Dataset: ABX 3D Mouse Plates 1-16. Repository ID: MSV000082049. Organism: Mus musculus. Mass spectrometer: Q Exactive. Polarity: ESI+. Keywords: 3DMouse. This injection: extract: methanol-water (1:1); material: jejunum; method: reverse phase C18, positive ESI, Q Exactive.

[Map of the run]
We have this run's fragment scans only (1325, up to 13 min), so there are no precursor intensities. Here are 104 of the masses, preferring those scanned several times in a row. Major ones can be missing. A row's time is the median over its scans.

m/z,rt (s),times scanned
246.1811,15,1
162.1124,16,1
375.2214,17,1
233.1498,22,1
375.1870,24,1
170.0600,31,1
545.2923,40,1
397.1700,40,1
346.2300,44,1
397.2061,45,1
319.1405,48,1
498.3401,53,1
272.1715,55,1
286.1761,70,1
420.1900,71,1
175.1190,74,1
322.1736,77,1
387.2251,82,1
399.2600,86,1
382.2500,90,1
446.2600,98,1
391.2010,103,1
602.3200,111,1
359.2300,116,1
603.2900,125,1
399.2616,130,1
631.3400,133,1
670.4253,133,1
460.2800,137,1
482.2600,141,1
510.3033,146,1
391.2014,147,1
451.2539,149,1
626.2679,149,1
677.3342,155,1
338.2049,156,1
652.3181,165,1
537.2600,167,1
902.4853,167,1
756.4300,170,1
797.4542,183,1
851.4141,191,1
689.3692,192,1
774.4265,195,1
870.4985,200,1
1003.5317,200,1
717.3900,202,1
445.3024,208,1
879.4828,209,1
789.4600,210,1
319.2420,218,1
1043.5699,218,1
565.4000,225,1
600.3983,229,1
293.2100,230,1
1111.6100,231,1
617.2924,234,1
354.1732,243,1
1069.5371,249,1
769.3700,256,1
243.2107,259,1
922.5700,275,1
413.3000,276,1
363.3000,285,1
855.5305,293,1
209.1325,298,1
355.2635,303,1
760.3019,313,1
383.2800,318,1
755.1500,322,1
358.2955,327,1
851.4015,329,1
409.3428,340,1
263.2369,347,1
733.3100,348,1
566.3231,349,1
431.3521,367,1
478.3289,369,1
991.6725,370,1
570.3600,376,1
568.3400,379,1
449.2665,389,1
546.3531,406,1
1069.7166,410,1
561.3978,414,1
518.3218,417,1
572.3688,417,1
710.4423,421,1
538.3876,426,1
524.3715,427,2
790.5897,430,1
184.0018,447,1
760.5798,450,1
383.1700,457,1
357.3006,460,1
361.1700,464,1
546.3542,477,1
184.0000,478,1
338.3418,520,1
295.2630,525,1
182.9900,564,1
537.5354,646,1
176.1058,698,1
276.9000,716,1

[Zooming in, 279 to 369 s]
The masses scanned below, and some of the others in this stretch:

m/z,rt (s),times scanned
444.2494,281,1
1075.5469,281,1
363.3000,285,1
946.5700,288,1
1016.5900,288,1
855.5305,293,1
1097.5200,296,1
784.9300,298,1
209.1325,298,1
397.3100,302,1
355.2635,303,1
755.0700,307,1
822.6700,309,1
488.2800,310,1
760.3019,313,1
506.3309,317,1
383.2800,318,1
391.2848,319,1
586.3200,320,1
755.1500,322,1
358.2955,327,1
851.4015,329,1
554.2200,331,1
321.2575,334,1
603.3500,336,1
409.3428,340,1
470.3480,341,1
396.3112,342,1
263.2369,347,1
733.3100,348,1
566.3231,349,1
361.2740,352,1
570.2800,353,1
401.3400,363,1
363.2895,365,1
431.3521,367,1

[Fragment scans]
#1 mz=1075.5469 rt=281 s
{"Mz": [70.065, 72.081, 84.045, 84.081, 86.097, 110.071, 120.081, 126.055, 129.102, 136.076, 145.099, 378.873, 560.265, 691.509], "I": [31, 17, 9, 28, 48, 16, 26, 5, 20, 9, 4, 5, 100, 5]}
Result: Fragments with one fitting formula: 136.076 C8H10NO+, 120.081 C8H10N+, 110.071 C5H8N3+, 86.097 C5H12N+, 84.081 C5H10N+, 84.045 C4H6NO+, 72.081 C4H10N+, 70.065 C4H8N+. Possible markers: 120.081 (phenylalanine immonium), 110.071 (histidine immonium), 86.097 (leucine or isoleucine immonium).

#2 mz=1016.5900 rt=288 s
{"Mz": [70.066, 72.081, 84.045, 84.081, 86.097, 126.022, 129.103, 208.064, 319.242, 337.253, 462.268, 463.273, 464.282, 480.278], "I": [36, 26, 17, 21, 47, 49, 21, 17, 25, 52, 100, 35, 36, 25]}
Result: Fragments with one fitting formula: 86.097 C5H12N+, 84.081 C5H10N+, 84.045 C4H6NO+, 72.081 C4H10N+, 70.066 C4H8N+. Possible markers: 86.097 (leucine or isoleucine immonium), 84.081 (lysine or pipecolate immonium), 84.045 (glutamate or glutamine fragment).

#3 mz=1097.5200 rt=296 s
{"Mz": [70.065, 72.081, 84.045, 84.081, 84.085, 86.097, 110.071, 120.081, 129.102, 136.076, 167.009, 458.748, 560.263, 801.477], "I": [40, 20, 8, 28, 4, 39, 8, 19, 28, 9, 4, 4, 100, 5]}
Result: Fragments with one fitting formula: 136.076 C8H10NO+, 120.081 C8H10N+, 110.071 C5H8N3+, 86.097 C5H12N+, 84.081 C5H10N+, 84.045 C4H6NO+, 72.081 C4H10N+, 70.065 C4H8N+. Possible markers: 120.081 (phenylalanine immonium), 86.097 (leucine or isoleucine immonium), 84.081 (lysine or pipecolate immonium).

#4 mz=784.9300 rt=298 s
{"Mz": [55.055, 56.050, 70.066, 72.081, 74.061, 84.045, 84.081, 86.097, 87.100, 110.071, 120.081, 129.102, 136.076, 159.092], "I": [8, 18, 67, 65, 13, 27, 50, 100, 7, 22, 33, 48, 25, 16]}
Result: Fragments with one fitting formula: 159.092 C10H11N2+, 136.076 C8H10NO+, 120.081 C8H10N+, 110.071 C5H8N3+, 86.097 C5H12N+, 84.081 C5H10N+, 84.045 C4H6NO+, 74.061 C3H8NO+, 72.081 C4H10N+, 70.066 C4H8N+, 56.050 C3H6N+, 55.055 C4H7+. Possible markers: 159.092 (tryptophan immonium), 136.076 (tyrosine immonium), 120.081 (phenylalanine immonium).

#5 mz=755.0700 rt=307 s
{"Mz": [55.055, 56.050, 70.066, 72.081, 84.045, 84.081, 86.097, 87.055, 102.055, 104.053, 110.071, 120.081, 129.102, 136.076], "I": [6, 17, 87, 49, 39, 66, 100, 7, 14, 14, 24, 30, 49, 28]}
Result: Fragments with one fitting formula: 136.076 C8H10NO+, 120.081 C8H10N+, 110.071 C5H8N3+, 102.055 C4H8NO2+, 87.055 C3H7N2O+, 86.097 C5H12N+, 84.081 C5H10N+, 84.045 C4H6NO+, 72.081 C4H10N+, 70.066 C4H8N+, 56.050 C3H6N+, 55.055 C4H7+. Possible markers: 136.076 (tyrosine immonium), 120.081 (phenylalanine immonium), 110.071 (histidine immonium).

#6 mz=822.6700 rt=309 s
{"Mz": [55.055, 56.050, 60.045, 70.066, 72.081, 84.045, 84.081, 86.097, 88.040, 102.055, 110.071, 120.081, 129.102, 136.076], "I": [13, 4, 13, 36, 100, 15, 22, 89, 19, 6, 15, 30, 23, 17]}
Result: Fragments with one fitting formula: 136.076 C8H10NO+, 120.081 C8H10N+, 110.071 C5H8N3+, 102.055 C4H8NO2+, 88.040 C3H6NO2+, 86.097 C5H12N+, 84.081 C5H10N+, 84.045 C4H6NO+, 72.081 C4H10N+, 70.066 C4H8N+, 60.045 C2H6NO+, 55.055 C4H7+. Possible markers: 136.076 (tyrosine immonium), 120.081 (phenylalanine immonium), 110.071 (histidine immonium).

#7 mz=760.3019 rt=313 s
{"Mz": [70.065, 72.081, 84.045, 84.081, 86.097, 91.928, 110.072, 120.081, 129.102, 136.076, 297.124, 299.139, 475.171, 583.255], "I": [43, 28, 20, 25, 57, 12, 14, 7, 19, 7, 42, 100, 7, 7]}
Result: Fragments with one fitting formula: 136.076 C8H10NO+, 120.081 C8H10N+, 110.072 C5H8N3+, 86.097 C5H12N+, 84.081 C5H10N+, 84.045 C4H6NO+, 72.081 C4H10N+, 70.065 C4H8N+. Possible markers: 86.097 (leucine or isoleucine immonium), 84.081 (lysine or pipecolate immonium), 84.045 (glutamate or glutamine fragment).

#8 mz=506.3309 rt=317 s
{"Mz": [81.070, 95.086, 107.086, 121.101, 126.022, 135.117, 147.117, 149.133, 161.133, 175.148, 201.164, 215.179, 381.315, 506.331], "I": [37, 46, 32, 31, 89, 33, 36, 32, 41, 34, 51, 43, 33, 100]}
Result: [M+H-2H2O]+ of C29H51NO6S; a weak lead is 3alpha,7alpha-dihydroxy-5beta-cholestan-26-oyl taurine, CC(CCCC(C)C1CCC2C3C(O)CC4CC(O)CCC4(C)C3CCC12C)C(=O)NCCS(=O)(=O)O or something close to it. (p = 0.51). Class: Steroids and steroid derivatives.
Chance of each structure for C29H51NO6S [M+H-2H2O]+:
- 39% 3alpha,7alpha-dihydroxy-5beta-cholestan-26-oyl taurine, CC(CCCC(C)C1CCC2C3C(O)CC4CC(O)CCC4(C)C3CCC12C)C(=O)NCCS(=O)(=O)O
- 61% not listed
Annotated peaks:
- 81.070 = C6H9+
- 95.086 = C7H11+
- 107.086 = C8H11+
- 121.101 = C9H13+
- 126.022 = C2H8NO3S+
- 135.117 = C10H15+
- 147.117 = C11H15+
- 149.133 = C11H17+
- 161.133 = C12H17+
- 175.148 = C13H19+
- 201.164 = C15H21+
- 215.179 = C16H23+
- 381.315 = C27H41O+
- 506.331 = C29H48NO4S+ (precursor)

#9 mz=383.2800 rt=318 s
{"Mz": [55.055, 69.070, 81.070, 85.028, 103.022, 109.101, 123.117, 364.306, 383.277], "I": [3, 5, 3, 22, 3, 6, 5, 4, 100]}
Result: Ion C22H39O5+, likely [M+H]+ of C22H38O5; structure open. (p = 0.70).
Chance of each structure for C22H38O5 [M+H]+:
- 29% misoprostol, CCCCC(C)(O)CC=CC1C(O)CC(=O)C1CCCCCCC(=O)OC
- 4% CCCCCCCCCCCCCCCC(O)=C1C(=O)CC(CO)OC1=O
- 67% not listed
Annotated peaks:
- 55.055 = C4H7+
- 69.070 = C5H9+
- 81.070 = C6H9+
- 85.028 = C4H5O2+
- 109.101 = C8H13+
- 123.117 = C9H15+
- 383.277 = C22H39O5+ (precursor)

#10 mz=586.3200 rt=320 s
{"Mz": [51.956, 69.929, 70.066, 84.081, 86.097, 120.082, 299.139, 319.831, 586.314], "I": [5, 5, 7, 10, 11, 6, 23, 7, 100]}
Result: Fragments with one fitting formula: 120.082 C8H10N+, 86.097 C5H12N+, 84.081 C5H10N+, 70.066 C4H8N+. Possible markers: 120.082 (phenylalanine immonium), 86.097 (leucine or isoleucine immonium), 84.081 (lysine or pipecolate immonium). Formula candidates: C36H45ClN3O2+ 0.24.

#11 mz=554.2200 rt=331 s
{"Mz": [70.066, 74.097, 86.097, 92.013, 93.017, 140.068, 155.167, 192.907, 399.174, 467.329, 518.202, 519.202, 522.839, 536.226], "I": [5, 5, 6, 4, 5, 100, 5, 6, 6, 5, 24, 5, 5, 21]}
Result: Fragments with one fitting formula: 86.097 C5H12N+, 74.097 C4H12N+.

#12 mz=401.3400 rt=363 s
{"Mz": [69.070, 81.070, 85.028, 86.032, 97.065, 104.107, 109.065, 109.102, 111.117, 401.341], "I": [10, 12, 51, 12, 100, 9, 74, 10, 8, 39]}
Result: Ion formula probably C27H45O2+. A better scan would help confirm this. (p = 0.54).
Chance of each structure for C27H44O2 [M+H]+:
- 8% CC(C)CC(O)CC(C)C1CCC2C3CCC4=CC(=O)CCC4(C)C3CCC12C
- 7% 3-oxocholest-4-en-26-ol, CC(CO)CCCC(C)C1CCC2C3CCC4=CC(=O)CCC4(C)C3CCC12C
- 3% 25-Hydroxycholest-4-en-3-one, CC(CCCC(C)(C)O)C1CCC2C3CCC4=CC(=O)CCC4(C)C3CCC12C
- 82% not listed
Annotated peaks:
- 69.070 = C5H9+
- 81.070 = C6H9+
- 85.028 = C4H5O2+
- 97.065 = C6H9O+
- 109.065 = C7H9O+
- 109.102 = C8H13+
- 111.117 = C8H15+
- 401.341 = C27H45O2+ (precursor)

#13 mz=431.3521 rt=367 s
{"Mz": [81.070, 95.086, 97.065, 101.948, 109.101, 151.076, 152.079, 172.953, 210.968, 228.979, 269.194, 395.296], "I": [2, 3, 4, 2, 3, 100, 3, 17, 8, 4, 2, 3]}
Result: Formula candidates: C28H47O3+ 0.55. Top candidate: [M+H]+ of C28H46O3. Under C28H47O3+: peaks explained: 151.076 C9H11O2+, 97.065 C6H9O+.

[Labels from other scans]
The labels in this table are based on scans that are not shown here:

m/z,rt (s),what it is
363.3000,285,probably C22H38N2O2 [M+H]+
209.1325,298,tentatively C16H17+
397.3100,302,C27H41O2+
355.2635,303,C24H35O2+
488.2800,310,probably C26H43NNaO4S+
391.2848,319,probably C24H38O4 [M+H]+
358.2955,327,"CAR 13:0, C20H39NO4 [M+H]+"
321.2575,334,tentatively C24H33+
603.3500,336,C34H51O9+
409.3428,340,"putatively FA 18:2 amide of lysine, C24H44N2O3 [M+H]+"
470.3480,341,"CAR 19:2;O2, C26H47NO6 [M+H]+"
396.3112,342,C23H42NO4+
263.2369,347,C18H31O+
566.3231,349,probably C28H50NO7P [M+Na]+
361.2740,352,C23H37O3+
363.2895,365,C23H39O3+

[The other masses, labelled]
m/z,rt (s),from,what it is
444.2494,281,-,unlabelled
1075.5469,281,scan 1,unlabelled
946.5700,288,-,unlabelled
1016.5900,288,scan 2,unlabelled
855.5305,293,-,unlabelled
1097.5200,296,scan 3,unlabelled
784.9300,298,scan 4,unlabelled
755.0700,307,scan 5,unlabelled
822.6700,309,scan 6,unlabelled
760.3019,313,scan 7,unlabelled
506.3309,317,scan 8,"tentatively 3alpha,7alpha-dihydroxy-5beta-cholestan-26-oyl taurine or an isomer, C29H51NO6S [M+H-2H2O]+"
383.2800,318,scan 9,probably C22H38O5 [M+H]+
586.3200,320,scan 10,unlabelled
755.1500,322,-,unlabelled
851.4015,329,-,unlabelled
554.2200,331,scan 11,unlabelled
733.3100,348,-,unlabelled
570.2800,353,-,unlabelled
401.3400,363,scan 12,tentatively C27H45O2+
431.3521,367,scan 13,unlabelled